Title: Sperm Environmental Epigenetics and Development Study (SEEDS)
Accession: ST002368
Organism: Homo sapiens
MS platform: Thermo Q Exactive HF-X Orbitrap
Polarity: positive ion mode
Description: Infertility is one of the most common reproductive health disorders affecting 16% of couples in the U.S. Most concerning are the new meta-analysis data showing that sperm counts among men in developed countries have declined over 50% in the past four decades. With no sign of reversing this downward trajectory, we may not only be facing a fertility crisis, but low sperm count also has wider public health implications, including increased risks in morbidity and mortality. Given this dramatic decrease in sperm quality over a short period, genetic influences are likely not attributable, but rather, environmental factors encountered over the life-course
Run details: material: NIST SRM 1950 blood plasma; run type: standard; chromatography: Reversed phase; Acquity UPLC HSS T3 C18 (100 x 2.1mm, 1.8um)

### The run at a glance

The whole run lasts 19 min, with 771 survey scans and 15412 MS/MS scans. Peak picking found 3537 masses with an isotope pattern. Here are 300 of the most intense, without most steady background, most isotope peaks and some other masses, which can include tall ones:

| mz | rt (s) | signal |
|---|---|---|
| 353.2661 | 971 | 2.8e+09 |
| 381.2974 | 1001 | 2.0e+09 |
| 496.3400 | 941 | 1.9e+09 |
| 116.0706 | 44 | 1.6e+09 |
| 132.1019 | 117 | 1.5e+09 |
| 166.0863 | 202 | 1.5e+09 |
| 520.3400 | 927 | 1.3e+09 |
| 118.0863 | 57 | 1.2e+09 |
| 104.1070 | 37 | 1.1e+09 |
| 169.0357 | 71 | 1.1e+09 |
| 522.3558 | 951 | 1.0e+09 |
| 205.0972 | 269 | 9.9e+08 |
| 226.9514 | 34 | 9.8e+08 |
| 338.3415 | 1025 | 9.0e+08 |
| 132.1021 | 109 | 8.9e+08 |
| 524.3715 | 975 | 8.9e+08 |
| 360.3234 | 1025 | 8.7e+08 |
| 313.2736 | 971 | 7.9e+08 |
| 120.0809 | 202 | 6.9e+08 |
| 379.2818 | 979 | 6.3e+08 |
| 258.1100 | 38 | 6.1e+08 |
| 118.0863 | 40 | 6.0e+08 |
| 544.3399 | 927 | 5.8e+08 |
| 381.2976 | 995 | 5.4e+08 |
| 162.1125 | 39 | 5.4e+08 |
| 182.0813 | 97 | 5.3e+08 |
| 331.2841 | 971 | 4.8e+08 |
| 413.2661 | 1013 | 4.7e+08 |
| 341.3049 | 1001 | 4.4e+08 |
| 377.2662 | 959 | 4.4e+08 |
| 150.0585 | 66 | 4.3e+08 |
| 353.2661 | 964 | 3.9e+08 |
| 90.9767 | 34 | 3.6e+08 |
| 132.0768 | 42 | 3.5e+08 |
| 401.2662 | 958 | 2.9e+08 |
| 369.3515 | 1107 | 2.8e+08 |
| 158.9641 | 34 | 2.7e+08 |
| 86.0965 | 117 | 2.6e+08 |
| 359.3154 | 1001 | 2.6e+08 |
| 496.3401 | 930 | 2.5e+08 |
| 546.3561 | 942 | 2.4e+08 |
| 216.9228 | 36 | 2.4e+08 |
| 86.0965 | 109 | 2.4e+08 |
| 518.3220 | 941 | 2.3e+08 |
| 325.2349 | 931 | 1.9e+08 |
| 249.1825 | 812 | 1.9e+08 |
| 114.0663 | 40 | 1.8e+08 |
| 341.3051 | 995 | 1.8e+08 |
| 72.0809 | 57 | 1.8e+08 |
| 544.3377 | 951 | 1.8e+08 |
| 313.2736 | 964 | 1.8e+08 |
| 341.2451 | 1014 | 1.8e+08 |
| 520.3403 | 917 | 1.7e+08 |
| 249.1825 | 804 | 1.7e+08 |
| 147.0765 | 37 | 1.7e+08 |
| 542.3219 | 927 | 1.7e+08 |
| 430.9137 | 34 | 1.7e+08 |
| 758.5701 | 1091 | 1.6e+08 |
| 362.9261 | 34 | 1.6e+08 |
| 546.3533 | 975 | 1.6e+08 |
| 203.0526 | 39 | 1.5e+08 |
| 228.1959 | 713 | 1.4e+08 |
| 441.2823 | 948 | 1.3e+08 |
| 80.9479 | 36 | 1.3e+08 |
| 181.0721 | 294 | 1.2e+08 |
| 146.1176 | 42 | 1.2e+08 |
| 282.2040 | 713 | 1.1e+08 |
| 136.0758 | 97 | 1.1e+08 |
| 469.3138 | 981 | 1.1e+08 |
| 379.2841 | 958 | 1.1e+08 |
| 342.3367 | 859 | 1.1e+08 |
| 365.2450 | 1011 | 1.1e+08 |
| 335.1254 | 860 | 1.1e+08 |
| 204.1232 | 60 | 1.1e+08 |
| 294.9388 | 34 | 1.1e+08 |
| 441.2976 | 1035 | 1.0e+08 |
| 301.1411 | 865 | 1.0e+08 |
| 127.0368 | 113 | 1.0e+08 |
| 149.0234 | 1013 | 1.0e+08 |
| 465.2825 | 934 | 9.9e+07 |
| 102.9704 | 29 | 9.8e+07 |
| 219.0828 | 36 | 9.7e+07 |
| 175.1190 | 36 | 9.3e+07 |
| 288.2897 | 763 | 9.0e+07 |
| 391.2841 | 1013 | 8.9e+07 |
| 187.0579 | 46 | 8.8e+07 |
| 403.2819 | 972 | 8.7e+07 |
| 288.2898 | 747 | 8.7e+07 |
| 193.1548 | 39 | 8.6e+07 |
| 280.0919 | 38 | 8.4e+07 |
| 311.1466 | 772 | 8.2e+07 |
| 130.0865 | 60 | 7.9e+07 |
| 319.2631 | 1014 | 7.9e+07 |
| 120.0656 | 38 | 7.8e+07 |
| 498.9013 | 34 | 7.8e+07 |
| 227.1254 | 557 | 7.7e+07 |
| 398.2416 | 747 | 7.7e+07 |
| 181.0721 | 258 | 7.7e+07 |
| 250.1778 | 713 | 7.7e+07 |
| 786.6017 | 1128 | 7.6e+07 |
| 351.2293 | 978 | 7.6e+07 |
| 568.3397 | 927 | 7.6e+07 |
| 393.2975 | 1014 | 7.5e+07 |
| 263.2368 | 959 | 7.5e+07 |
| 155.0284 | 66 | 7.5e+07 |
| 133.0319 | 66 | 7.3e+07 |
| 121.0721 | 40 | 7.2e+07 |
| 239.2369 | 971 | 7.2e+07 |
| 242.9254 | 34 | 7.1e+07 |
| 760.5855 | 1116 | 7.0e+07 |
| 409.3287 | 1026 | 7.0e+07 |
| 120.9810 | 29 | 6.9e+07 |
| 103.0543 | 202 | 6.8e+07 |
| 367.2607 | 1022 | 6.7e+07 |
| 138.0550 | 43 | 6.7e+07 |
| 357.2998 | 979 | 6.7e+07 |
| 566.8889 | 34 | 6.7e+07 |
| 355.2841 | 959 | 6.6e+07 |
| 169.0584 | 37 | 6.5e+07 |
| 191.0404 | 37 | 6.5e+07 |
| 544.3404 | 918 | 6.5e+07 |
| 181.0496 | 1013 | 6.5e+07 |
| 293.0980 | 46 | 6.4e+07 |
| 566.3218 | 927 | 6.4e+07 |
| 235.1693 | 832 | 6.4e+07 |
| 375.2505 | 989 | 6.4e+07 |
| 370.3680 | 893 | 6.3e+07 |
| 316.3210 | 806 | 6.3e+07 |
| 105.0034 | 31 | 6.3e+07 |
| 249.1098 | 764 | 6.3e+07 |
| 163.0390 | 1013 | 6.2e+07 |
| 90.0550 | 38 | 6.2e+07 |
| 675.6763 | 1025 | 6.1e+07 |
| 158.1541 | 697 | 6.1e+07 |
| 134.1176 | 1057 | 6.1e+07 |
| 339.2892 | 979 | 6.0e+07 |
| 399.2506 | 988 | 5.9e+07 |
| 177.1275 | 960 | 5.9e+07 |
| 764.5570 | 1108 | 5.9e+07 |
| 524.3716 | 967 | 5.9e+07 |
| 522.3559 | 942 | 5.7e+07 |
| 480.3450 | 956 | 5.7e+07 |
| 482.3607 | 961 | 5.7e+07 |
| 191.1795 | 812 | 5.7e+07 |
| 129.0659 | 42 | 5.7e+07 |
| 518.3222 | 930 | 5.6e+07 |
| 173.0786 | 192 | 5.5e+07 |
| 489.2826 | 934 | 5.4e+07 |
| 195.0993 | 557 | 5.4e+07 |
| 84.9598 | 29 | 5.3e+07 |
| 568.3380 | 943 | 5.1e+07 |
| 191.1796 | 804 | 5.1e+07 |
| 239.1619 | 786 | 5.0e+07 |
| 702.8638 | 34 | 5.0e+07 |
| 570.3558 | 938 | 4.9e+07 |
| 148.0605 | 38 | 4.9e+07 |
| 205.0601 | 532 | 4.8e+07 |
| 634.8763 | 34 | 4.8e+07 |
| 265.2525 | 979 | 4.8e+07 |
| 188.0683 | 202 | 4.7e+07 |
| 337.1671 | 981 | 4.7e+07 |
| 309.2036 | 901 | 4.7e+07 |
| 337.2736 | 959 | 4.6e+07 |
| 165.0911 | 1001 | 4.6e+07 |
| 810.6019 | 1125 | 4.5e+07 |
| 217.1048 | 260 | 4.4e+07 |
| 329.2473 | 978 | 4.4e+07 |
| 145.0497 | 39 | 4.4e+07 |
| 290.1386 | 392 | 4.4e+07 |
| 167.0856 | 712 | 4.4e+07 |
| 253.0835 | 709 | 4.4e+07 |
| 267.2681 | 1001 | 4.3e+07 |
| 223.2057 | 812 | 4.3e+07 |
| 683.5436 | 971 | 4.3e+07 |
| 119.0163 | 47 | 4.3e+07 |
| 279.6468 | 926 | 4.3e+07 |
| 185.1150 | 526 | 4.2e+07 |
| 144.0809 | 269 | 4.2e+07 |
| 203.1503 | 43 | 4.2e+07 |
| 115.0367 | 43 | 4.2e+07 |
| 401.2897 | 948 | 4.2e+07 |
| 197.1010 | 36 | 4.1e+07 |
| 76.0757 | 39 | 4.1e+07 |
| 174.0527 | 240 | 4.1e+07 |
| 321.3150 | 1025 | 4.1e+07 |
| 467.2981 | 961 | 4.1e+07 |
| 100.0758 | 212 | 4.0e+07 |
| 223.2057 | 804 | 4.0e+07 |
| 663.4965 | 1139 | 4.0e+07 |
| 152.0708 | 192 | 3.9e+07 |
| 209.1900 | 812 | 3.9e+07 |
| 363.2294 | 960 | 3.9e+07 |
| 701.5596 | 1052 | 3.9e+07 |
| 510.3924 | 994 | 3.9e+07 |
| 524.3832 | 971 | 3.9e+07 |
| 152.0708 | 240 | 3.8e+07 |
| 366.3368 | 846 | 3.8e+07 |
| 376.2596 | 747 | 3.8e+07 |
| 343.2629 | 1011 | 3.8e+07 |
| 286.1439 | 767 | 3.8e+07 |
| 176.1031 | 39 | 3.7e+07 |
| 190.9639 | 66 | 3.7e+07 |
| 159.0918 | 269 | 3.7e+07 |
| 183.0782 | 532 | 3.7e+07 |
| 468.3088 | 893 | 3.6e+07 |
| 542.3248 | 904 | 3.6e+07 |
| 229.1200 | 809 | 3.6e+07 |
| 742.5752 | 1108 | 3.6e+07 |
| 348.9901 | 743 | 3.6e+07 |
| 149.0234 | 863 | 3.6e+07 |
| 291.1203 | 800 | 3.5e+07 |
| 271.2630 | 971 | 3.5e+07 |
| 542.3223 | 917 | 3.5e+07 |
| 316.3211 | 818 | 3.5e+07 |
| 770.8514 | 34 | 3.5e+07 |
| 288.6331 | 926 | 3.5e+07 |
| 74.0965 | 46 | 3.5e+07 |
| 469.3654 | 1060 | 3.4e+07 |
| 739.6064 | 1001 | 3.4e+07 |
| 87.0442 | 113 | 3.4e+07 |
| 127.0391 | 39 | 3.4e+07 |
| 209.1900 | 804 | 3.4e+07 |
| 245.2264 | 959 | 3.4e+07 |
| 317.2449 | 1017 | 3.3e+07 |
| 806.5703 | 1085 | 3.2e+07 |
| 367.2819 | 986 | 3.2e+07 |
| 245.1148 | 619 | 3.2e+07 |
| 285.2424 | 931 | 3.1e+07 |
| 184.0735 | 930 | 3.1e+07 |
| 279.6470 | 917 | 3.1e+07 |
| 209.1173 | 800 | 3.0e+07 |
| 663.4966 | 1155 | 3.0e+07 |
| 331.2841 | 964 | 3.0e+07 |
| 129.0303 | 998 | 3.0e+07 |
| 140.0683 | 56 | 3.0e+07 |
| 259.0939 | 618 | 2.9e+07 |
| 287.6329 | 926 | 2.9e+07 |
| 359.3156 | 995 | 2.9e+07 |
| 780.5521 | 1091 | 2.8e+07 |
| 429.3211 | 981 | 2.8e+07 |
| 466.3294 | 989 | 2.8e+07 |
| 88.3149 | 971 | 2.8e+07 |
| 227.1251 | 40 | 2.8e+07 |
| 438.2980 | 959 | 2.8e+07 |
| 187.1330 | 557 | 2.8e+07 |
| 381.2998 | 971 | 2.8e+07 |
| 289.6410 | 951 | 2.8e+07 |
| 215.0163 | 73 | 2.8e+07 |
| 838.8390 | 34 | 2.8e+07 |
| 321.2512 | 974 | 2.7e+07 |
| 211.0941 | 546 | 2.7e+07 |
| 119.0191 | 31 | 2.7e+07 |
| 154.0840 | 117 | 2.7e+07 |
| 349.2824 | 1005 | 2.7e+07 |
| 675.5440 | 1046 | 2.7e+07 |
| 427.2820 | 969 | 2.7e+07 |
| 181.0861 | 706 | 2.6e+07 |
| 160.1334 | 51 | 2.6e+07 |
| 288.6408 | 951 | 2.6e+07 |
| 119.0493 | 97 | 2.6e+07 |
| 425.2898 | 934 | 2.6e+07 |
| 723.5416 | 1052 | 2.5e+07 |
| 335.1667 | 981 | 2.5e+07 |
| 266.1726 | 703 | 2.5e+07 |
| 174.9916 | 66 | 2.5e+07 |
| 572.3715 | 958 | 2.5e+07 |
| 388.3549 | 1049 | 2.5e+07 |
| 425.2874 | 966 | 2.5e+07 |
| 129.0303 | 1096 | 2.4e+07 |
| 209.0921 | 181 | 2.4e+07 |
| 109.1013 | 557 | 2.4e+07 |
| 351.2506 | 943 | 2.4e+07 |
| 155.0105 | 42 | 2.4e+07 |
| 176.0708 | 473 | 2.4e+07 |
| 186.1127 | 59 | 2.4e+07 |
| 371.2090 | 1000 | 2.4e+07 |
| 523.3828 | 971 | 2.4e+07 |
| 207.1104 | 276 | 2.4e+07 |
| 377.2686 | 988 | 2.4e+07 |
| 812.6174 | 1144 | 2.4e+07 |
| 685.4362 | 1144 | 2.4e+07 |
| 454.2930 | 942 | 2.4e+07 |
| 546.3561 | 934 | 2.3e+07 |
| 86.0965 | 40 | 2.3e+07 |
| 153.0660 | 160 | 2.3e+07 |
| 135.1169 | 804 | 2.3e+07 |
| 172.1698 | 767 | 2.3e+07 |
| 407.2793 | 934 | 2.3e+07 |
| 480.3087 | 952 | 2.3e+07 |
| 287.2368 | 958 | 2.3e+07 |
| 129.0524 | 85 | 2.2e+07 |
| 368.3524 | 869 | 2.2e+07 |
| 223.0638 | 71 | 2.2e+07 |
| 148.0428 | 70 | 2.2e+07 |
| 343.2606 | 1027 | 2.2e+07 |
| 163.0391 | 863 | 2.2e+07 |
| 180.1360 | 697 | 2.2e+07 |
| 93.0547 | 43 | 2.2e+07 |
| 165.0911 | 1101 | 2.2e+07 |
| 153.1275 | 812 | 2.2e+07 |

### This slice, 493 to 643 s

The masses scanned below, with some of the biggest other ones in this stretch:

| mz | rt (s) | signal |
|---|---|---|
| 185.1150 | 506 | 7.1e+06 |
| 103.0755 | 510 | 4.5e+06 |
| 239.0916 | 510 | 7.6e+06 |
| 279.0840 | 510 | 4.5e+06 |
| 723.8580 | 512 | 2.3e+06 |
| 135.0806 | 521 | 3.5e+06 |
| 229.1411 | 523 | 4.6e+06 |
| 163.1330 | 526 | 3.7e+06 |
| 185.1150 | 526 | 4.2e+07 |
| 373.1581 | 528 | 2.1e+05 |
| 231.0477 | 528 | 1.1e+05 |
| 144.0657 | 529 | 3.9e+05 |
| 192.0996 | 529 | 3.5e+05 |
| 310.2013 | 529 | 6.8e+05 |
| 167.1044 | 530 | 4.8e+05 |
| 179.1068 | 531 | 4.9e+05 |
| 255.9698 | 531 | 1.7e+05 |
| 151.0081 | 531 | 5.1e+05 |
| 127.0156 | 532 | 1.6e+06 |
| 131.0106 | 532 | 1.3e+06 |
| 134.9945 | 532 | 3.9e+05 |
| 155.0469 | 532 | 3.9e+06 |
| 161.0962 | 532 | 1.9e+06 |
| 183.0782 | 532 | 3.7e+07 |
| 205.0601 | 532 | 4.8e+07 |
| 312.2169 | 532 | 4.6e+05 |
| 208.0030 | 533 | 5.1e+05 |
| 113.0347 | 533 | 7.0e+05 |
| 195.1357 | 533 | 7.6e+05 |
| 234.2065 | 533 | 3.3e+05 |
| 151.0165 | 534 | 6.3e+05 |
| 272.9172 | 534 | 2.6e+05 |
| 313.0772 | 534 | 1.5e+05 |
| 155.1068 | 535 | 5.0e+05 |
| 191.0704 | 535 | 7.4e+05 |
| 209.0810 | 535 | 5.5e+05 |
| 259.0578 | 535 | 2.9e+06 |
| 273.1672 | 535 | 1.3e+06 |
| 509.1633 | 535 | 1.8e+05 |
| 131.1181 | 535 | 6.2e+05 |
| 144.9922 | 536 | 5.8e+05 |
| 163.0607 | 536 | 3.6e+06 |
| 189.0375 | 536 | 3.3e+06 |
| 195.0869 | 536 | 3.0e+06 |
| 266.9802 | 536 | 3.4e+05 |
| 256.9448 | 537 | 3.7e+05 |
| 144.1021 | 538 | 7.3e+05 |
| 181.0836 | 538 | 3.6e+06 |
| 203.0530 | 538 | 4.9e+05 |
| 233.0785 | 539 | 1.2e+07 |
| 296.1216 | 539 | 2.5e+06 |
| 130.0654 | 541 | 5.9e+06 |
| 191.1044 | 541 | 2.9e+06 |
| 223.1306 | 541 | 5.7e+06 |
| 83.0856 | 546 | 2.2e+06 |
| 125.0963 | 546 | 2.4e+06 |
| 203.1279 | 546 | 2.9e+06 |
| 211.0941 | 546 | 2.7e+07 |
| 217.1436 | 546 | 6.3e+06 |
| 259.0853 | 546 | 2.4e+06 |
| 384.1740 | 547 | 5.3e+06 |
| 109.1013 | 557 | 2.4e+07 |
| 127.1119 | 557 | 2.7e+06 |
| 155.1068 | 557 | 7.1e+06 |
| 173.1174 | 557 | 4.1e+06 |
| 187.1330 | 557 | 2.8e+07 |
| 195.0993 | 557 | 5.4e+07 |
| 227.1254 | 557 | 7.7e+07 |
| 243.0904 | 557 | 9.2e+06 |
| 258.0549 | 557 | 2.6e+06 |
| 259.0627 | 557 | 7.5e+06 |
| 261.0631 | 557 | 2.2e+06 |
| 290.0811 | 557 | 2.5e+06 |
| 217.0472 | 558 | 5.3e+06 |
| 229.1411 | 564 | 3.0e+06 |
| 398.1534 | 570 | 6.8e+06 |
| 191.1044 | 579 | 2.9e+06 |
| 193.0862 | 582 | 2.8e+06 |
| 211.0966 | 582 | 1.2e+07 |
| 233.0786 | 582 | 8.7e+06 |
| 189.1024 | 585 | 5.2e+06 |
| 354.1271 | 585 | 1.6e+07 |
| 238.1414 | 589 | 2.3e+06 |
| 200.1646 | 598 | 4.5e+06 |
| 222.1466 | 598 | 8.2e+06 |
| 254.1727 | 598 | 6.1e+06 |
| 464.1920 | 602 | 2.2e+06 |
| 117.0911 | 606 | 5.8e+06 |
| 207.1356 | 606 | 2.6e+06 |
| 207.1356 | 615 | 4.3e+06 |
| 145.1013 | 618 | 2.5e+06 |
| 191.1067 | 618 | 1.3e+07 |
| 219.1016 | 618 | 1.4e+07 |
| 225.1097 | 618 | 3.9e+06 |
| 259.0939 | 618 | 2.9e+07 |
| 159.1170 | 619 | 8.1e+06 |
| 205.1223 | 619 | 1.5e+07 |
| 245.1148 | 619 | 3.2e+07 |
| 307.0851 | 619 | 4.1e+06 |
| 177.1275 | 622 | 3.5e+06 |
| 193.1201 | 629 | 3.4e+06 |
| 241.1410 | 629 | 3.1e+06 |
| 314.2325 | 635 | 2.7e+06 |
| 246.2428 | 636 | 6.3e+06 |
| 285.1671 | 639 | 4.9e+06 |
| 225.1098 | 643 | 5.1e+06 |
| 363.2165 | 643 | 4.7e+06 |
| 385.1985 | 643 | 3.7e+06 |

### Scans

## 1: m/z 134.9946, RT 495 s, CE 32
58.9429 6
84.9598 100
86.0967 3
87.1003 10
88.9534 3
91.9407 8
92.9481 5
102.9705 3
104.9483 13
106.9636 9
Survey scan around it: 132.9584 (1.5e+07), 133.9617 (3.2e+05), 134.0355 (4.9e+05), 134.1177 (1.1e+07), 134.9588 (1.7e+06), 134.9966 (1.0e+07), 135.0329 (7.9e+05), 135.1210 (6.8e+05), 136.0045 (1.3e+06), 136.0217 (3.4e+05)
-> Likely inorganic or metal-containing ion.

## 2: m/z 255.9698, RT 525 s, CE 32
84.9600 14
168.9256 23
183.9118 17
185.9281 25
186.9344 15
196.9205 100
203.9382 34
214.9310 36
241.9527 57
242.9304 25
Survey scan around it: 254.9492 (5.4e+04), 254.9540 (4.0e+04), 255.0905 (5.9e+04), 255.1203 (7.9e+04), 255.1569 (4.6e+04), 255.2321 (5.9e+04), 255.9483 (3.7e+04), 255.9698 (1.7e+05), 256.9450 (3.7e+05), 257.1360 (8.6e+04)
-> Likely inorganic or metal-containing ion.

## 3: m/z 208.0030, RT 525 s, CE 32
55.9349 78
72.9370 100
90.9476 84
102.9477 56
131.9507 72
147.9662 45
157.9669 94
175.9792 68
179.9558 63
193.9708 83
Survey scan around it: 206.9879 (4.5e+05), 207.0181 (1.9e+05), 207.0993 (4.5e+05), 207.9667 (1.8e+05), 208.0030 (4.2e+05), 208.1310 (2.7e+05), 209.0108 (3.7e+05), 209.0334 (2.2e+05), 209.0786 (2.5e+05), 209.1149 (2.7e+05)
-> Likely inorganic or metal-containing ion. The spectrum may be mixed.

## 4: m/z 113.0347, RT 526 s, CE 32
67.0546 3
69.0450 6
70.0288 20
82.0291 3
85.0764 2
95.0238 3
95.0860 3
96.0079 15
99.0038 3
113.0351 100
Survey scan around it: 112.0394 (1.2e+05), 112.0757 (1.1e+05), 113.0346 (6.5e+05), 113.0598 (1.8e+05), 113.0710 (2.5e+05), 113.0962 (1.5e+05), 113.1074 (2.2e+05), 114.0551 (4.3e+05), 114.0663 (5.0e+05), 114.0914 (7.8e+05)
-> Neutral losses: NH3 to 96.0079, HNCO to 70.0288. Tentatively Uracil, O=c1cc[nH]c(=O)[nH]1 (C4H4N2O2, [M+H]+). The spectrum may be mixed.
Candidates for C4H4N2O2 [M+H]+, with the chance of each: Uracil, O=c1cc[nH]c(=O)[nH]1: 0.65; none of these: 0.35

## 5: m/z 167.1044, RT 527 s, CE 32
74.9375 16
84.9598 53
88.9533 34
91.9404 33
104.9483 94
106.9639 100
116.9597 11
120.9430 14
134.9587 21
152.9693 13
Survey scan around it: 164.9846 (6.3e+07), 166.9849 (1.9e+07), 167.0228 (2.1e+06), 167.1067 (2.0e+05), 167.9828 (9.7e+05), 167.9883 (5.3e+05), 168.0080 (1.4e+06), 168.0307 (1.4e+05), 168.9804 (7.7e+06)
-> Likely inorganic or metal-containing ion. The spectrum may be mixed.

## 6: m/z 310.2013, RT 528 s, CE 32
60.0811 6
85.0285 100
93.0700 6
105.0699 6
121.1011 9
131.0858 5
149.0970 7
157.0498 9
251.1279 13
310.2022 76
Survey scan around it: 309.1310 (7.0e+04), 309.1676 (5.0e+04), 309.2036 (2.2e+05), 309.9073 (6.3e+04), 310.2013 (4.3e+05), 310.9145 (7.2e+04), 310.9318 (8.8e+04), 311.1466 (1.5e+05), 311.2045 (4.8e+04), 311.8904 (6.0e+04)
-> acylcarnitine; CAR 10:3; C17H27NO4; [M+H]+.

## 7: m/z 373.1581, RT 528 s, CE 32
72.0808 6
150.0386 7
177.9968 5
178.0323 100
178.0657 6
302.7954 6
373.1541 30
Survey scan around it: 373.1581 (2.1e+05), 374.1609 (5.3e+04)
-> Desacetyldiltiazem, COc1ccc(C2Sc3ccccc3N(CCN(C)C)C(=O)C2O)cc1; C20H24N2O3S, [M+H]+. No standard was run. Likely class: Benzothiazepines.
Candidates for C20H24N2O3S [M+H]+, with the chance of each: Desacetyldiltiazem, COc1ccc(C2Sc3ccccc3N(CCN(C)C)C(=O)C2O)cc1: 0.97; none of these: 0.03

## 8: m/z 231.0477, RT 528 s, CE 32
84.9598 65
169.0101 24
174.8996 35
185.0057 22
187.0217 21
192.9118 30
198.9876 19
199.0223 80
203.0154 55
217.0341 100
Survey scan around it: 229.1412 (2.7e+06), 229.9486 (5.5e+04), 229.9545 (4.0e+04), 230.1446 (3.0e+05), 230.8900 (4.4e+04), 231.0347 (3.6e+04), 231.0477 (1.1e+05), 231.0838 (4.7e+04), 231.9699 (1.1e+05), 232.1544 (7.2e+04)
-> Neutral losses: C2H4 to 203.0154, CH4O to 199.0223. The spectrum may be mixed.

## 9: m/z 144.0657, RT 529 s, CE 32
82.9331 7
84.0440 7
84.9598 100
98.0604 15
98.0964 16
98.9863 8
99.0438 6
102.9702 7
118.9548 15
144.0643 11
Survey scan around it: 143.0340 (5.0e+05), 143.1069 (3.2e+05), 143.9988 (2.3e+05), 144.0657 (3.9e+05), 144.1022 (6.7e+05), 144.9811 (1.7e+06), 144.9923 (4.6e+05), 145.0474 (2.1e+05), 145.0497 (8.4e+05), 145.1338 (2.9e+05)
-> Tentative composition C6H10NO3+. This ion alone may not settle the call. Some main peaks are unassigned, so the spectrum may be mixed. The spectrum may be mixed.

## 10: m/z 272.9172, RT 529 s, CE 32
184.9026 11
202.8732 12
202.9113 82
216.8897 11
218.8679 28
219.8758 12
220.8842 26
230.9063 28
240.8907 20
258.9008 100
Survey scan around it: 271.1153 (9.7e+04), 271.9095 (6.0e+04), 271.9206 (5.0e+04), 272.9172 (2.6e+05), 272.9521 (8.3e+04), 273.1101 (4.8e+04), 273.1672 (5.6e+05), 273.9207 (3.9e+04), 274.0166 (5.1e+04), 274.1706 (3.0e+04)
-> Likely inorganic or metal-containing ion. The spectrum may be mixed.

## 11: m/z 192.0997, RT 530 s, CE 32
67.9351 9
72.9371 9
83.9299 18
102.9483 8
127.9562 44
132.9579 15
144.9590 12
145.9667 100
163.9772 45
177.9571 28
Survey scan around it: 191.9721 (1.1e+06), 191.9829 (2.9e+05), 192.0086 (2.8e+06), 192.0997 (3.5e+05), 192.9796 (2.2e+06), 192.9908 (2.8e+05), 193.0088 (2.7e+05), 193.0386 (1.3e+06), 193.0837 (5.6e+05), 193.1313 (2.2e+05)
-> Likely inorganic or metal-containing ion. The spectrum may be mixed.

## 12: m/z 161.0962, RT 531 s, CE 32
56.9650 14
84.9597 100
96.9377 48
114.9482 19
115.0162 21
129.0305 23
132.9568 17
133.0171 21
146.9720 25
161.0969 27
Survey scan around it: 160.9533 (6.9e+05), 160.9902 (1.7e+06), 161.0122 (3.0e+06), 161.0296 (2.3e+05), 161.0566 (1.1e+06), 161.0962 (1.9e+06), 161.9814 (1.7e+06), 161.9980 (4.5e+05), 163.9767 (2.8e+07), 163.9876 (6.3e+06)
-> Tentative composition C11H13O+. This spectrum alone may not be enough to confirm it. Some main peaks are unassigned, so the spectrum may be mixed. The spectrum may be mixed.

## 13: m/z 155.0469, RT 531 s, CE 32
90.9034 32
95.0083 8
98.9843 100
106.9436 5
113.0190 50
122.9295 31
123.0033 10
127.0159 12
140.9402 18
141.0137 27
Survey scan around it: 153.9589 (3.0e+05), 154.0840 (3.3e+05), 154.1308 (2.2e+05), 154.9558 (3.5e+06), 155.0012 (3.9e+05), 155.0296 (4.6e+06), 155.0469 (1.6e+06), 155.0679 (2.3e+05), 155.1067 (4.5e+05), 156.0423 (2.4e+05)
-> Neutral losses: C4H8 to 98.9843. Likely Diethyl hydrogen phosphate, CCOP(=O)(O)OCC (C4H11O4P, [M+H]+). Some main peaks are unassigned, so the spectrum may be mixed. The spectrum may be mixed.

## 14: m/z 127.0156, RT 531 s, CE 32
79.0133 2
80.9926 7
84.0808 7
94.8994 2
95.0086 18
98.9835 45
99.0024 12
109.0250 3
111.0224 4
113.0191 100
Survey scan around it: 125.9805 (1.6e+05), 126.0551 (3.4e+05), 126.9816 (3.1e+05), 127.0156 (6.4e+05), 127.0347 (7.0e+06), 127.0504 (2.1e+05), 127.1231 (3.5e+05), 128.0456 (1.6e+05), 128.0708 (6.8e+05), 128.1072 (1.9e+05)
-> Neutral losses: C2H4 to 98.9835. Tentative composition C2H8O4P+. This spectrum alone may not be enough to confirm it. Some main peaks are unassigned, so the spectrum may be mixed. The spectrum may be mixed.

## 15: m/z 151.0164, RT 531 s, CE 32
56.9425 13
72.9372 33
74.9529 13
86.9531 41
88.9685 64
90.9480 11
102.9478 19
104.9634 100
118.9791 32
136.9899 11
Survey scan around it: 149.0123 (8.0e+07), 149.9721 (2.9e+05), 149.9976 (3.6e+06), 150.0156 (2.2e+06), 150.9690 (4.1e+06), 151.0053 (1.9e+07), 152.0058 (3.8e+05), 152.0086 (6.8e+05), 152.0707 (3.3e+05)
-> Likely inorganic or metal-containing ion. The spectrum may be mixed.

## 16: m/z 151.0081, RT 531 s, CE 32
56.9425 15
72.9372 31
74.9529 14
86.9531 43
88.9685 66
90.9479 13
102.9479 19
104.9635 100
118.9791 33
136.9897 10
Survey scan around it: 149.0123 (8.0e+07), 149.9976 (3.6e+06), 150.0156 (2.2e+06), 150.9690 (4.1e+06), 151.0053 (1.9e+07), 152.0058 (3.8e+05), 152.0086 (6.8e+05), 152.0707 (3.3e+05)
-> Likely inorganic or metal-containing ion.

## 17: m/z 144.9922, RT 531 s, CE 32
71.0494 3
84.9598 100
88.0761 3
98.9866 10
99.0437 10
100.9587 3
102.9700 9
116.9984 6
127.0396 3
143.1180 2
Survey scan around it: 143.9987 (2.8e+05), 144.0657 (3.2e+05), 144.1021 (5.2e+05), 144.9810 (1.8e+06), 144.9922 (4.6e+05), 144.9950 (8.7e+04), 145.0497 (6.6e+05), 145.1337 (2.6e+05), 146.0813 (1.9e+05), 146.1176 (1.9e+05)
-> Likely inorganic or metal-containing ion. This scan alone may not settle the call. The spectrum may be mixed.

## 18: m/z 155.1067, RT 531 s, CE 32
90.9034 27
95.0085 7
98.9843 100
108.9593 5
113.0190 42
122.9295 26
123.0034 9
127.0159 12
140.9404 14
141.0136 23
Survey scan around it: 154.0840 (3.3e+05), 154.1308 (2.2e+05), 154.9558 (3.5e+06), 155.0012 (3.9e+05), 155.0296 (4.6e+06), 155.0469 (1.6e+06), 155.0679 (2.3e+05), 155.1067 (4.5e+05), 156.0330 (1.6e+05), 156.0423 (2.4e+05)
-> Tentative composition C9H15O2+. This spectrum alone may not be enough to confirm it. Some main peaks are unassigned, so the spectrum may be mixed. The spectrum may be mixed.

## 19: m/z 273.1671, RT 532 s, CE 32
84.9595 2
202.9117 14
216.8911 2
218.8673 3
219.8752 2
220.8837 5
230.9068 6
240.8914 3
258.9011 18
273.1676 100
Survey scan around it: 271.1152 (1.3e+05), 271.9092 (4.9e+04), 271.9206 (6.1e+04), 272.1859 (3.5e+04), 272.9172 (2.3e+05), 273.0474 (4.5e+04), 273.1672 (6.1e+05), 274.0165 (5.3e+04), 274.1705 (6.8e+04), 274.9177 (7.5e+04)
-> Likely inorganic or metal-containing ion.

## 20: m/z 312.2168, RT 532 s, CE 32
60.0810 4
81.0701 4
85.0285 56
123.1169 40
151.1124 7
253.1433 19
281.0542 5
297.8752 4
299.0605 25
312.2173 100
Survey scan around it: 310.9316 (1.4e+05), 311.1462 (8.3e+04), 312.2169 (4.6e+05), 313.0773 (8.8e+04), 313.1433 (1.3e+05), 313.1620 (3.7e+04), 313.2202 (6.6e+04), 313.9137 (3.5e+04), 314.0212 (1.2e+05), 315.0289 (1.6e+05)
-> Fragments are those of a acylcarnitine. Mass fits CAR 10:2, C17H29NO4, as [M+H]+.

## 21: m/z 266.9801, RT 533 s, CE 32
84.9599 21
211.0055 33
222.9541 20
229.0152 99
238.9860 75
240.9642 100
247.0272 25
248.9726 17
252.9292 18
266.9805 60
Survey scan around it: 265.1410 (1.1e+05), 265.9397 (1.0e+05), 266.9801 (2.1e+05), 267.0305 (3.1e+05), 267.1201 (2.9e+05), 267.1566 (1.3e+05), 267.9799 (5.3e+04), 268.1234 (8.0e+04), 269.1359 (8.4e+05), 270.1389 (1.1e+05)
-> Likely inorganic or metal-containing ion. The spectrum may be mixed.

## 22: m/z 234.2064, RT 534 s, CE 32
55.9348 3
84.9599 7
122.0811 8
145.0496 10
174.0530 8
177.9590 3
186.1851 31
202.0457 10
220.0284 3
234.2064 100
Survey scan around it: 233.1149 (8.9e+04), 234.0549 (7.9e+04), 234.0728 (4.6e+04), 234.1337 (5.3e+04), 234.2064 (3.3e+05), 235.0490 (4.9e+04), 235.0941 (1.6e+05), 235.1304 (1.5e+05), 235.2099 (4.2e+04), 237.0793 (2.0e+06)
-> Small ions: 122.0811 C4H12NO3+.

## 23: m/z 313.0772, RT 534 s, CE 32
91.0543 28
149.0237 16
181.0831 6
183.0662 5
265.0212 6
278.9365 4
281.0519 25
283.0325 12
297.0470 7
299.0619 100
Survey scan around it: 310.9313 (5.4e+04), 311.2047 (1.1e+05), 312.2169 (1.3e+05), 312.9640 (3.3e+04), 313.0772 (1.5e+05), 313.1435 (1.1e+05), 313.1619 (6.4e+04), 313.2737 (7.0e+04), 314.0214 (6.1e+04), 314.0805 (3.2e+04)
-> Small ions: 91.0543 C7H7+. Possible markers: 91.0543 (benzyl or tropylium). The spectrum may be mixed.

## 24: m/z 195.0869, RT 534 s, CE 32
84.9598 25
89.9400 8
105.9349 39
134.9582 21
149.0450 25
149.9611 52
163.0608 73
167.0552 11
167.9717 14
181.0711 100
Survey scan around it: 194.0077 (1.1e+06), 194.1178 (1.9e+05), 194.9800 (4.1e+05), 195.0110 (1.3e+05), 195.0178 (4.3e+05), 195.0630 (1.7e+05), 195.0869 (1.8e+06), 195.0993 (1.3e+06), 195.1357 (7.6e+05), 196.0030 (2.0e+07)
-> Neutral losses: CH4O to 163.0608. Small ions: 149.0450 C5H9O5+. The spectrum may be mixed.

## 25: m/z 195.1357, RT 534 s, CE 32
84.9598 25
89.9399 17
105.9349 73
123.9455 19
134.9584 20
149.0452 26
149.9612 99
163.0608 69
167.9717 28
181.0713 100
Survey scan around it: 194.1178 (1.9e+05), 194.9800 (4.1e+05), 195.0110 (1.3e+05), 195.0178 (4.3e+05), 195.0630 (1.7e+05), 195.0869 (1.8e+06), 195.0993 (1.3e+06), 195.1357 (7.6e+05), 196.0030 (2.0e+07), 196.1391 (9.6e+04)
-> Likely inorganic or metal-containing ion. The spectrum may be mixed.

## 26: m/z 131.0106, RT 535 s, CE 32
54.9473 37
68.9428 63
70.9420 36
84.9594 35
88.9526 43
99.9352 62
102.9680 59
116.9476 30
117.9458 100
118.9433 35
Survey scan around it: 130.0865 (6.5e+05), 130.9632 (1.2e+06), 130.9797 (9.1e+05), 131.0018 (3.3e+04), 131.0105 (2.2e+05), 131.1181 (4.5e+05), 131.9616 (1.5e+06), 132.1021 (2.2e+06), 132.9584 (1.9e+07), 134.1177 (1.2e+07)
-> Likely inorganic or metal-containing ion. The spectrum may be mixed.

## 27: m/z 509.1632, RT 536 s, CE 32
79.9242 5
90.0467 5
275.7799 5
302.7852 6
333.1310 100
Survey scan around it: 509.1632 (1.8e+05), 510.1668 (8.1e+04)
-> Neutral losses: C6H8O6 to 333.1310. Tentative composition C22H30NaO12+.

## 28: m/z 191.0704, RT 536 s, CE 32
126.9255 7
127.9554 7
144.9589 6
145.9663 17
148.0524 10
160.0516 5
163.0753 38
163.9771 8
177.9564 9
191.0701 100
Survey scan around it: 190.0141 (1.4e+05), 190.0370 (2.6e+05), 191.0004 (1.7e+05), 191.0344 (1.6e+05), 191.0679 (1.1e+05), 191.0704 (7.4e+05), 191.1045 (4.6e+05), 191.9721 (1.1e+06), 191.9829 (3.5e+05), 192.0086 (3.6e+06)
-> Neutral losses: CO to 163.0753. Likely 3,4-Dimethoxycinnamic acid, COc1ccc(C=CC(=O)O)cc1OC or a close isomer (C11H12O4, [M+H-H2O]+). The spectrum may be mixed.

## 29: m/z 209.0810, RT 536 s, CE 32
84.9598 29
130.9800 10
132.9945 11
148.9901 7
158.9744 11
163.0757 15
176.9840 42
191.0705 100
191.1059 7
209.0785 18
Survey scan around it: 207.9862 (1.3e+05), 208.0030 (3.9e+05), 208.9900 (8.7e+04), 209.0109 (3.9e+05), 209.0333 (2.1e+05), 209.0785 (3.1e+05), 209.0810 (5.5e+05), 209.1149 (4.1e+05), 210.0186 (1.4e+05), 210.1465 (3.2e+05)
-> Composition C11H13O4+; not identified further.

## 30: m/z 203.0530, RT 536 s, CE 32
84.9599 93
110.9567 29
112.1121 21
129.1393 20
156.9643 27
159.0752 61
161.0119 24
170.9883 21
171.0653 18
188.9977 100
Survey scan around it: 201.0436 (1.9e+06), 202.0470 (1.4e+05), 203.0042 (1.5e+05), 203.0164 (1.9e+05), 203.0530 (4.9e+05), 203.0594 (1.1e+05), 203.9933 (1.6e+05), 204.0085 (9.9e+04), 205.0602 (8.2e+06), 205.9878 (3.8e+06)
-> No annotation. The spectrum may be mixed.

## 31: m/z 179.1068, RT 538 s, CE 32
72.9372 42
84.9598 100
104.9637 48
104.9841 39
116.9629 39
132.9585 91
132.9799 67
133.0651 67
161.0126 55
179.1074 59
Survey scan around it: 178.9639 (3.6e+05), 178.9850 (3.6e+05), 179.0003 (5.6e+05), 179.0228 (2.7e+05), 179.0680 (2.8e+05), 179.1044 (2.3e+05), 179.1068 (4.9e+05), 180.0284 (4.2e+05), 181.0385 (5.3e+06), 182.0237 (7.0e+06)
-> Neutral losses: C2H6O to 133.0651. Tentative composition C11H15O2+. This spectrum alone may not be enough to confirm it. Some main peaks are unassigned, so the spectrum may be mixed. The spectrum may be mixed.

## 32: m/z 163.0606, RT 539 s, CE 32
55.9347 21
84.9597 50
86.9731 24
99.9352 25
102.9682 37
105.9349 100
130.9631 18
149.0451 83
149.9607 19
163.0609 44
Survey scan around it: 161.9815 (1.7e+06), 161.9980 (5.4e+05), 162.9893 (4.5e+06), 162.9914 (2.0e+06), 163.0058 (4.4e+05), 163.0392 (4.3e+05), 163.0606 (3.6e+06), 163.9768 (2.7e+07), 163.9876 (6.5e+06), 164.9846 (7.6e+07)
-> Likely inorganic or metal-containing ion. The spectrum may be mixed.

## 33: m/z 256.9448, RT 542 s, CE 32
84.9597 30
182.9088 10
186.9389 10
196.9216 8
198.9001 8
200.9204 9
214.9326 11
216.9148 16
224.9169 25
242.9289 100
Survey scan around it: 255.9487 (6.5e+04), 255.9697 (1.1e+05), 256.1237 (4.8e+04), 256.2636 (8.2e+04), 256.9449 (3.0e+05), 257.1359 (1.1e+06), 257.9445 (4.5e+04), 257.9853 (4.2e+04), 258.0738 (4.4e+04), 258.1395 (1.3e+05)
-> Likely inorganic or metal-containing ion. The spectrum may be mixed.

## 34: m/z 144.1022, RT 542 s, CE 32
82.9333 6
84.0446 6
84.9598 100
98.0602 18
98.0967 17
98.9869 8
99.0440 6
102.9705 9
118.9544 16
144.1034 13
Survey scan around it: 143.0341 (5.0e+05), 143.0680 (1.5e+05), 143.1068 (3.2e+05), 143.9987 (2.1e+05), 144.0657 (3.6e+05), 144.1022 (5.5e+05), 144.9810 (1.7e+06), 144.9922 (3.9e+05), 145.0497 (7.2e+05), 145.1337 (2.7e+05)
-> Composition C7H14NO2+; not identified further. Some main peaks are unassigned, so the spectrum may be mixed. The spectrum may be mixed.

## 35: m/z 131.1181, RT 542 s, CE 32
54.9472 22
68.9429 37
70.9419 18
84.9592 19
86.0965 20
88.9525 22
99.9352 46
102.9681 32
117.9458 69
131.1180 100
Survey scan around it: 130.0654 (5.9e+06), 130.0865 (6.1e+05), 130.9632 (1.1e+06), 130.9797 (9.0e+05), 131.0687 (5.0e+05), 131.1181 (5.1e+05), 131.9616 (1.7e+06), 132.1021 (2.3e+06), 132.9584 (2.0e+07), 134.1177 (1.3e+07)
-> Likely inorganic or metal-containing ion. The spectrum may be mixed.

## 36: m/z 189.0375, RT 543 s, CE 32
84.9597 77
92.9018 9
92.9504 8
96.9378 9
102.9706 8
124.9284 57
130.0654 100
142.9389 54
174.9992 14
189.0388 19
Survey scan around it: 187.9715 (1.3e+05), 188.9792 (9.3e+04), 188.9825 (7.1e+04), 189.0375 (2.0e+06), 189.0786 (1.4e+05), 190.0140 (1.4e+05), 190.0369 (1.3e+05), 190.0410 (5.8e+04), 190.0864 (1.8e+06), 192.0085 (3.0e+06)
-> Likely inorganic or metal-containing ion.

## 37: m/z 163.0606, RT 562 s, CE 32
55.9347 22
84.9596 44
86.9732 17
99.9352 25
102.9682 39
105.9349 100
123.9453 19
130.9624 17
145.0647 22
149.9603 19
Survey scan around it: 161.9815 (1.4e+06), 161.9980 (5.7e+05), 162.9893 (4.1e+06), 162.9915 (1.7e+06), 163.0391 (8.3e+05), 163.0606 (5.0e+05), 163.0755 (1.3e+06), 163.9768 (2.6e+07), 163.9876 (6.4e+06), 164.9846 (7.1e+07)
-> Likely inorganic or metal-containing ion. The spectrum may be mixed.

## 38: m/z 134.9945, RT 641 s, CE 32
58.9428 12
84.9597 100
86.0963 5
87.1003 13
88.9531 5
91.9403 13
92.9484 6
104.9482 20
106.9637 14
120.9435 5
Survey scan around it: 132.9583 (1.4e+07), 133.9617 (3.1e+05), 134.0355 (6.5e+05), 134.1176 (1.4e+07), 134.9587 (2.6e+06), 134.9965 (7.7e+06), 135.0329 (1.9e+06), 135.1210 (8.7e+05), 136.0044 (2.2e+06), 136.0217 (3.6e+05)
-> Likely inorganic or metal-containing ion.

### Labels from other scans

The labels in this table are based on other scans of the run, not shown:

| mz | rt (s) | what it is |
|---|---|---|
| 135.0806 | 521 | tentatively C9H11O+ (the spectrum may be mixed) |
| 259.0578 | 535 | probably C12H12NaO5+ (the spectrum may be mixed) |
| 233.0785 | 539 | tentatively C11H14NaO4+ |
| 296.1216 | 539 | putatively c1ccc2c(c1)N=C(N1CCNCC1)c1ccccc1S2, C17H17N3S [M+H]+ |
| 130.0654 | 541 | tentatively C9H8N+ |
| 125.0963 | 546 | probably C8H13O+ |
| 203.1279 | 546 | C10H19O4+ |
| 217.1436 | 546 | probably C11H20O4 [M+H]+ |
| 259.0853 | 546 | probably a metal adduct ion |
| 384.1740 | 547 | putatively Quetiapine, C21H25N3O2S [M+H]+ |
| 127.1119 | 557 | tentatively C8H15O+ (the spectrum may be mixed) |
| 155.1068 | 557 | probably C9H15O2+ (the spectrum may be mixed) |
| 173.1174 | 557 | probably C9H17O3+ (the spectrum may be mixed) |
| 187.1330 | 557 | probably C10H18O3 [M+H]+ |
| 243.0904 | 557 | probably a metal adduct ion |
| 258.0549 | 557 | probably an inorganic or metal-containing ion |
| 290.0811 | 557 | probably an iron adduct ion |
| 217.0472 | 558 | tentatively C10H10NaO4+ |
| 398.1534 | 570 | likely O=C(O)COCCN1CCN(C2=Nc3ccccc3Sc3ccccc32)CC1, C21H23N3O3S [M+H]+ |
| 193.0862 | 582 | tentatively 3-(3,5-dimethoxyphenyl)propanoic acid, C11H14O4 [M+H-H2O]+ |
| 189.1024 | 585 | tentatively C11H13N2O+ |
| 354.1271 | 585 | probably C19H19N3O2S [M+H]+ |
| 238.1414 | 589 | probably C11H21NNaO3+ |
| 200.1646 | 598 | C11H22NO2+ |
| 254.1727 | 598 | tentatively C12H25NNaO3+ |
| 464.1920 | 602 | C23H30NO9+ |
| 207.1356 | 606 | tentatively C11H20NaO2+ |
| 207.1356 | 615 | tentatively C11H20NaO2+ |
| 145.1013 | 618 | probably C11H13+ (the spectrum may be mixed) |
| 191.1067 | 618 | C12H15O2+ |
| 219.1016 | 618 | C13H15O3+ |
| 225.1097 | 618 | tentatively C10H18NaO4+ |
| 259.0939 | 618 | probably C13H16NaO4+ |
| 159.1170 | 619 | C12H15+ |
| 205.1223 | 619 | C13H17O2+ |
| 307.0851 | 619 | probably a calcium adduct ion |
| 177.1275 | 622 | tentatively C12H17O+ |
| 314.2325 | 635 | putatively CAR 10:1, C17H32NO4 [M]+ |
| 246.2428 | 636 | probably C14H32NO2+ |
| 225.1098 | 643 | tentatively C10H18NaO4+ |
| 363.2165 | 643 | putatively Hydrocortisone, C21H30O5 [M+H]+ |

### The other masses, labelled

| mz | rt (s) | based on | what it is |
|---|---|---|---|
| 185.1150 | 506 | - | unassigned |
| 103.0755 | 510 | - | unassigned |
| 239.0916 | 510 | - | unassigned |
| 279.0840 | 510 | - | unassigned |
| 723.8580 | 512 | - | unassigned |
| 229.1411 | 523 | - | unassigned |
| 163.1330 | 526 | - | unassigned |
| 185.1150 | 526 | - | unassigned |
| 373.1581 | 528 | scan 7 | Desacetyldiltiazem, C20H24N2O3S [M+H]+ |
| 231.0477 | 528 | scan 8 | unassigned |
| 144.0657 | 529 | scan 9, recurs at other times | tentatively C6H10NO3+ (the spectrum may be mixed) (perhaps background, or a peak's tail) |
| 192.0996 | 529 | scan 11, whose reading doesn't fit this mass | unassigned |
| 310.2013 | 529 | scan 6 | CAR 10:3, C17H27NO4 [M+H]+ |
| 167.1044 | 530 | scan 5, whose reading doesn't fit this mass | unassigned |
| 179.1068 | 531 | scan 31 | tentatively C11H15O2+ (the spectrum may be mixed) |
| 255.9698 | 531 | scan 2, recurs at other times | probably an inorganic or metal-containing ion (perhaps background, or a peak's tail) |
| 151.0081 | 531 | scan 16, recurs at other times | probably an inorganic or metal-containing ion (perhaps background, or a peak's tail) |
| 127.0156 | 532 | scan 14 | tentatively C2H8O4P+ (the spectrum may be mixed) |
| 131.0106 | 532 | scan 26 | probably an inorganic or metal-containing ion |
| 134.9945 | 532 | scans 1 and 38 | probably an inorganic or metal-containing ion |
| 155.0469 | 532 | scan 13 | likely Diethyl hydrogen phosphate, C4H11O4P [M+H]+ (the spectrum may be mixed), usually a lab contaminant |
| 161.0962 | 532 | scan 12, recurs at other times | tentatively C11H13O+ (the spectrum may be mixed) (perhaps background, or a peak's tail) |
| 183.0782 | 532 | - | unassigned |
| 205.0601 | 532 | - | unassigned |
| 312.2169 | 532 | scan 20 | CAR 10:2, C17H29NO4 [M+H]+ |
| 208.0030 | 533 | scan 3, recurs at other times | probably an inorganic or metal-containing ion (perhaps background, or a peak's tail) |
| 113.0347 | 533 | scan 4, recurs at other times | tentatively Uracil, C4H4N2O2 [M+H]+ (the spectrum may be mixed) (perhaps background, or a peak's tail) |
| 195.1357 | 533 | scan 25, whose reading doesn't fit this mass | unassigned |
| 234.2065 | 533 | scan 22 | unassigned |
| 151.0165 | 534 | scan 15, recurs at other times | probably an inorganic or metal-containing ion (perhaps background, or a peak's tail) |
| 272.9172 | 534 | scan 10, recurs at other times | probably an inorganic or metal-containing ion (perhaps background, or a peak's tail) |
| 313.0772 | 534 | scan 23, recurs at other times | unassigned (perhaps background, or a peak's tail) |
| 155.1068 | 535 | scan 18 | tentatively C9H15O2+ (the spectrum may be mixed) |
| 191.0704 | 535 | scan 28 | likely 3,4-Dimethoxycinnamic acid or an isomer, C11H12O4 [M+H-H2O]+ (the spectrum may be mixed) |
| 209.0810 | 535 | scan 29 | C11H13O4+ |
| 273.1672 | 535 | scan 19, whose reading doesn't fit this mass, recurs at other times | unassigned (perhaps background, or a peak's tail) |
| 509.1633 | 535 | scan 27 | tentatively C22H30NaO12+ |
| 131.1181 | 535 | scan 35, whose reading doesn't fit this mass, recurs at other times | unassigned (perhaps background, or a peak's tail) |
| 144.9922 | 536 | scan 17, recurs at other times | probably an inorganic or metal-containing ion (perhaps background, or a peak's tail) |
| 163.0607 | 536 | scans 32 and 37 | probably an inorganic or metal-containing ion |
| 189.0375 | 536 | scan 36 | probably an inorganic or metal-containing ion |
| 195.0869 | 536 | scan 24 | unassigned |
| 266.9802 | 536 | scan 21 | probably an inorganic or metal-containing ion |
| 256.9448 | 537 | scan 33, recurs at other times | probably an inorganic or metal-containing ion (perhaps background, or a peak's tail) |
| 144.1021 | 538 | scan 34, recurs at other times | probably C7H14NO2+ (the spectrum may be mixed) (perhaps background, or a peak's tail) |
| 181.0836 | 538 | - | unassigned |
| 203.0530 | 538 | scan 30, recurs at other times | unassigned (perhaps background, or a peak's tail) |
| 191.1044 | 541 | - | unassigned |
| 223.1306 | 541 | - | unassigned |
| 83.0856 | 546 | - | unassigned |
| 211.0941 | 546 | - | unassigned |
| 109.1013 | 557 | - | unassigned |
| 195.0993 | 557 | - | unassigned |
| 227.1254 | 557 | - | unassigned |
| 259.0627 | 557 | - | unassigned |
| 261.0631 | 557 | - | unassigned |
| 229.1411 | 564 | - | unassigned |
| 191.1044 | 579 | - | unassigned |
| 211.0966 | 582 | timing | probably [M+H]+ of the molecule that gives 193.0862 (tentatively 3-(3,5-dimethoxyphenyl)propanoic acid) |
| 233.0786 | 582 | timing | probably [M+Na]+ of the molecule that gives 193.0862 (tentatively 3-(3,5-dimethoxyphenyl)propanoic acid) |
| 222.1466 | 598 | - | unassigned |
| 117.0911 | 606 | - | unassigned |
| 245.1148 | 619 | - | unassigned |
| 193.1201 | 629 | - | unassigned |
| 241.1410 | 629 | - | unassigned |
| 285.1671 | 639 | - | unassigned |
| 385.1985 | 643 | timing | probably [M+Na]+ of the molecule that gives 363.2165 (putatively Hydrocortisone) |

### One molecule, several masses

- At 582 s, 3 masses probably come from one molecule, tentatively 3-(3,5-dimethoxyphenyl)propanoic acid (C11H14O4): 193.0862 [M+H-H2O]+, 211.0966 [M+H]+ and 233.0786 [M+Na]+.
- At 643 s, 2 masses probably come from one molecule, putatively Hydrocortisone (C21H30O5): 363.2165 [M+H]+ and 385.1985 [M+Na]+.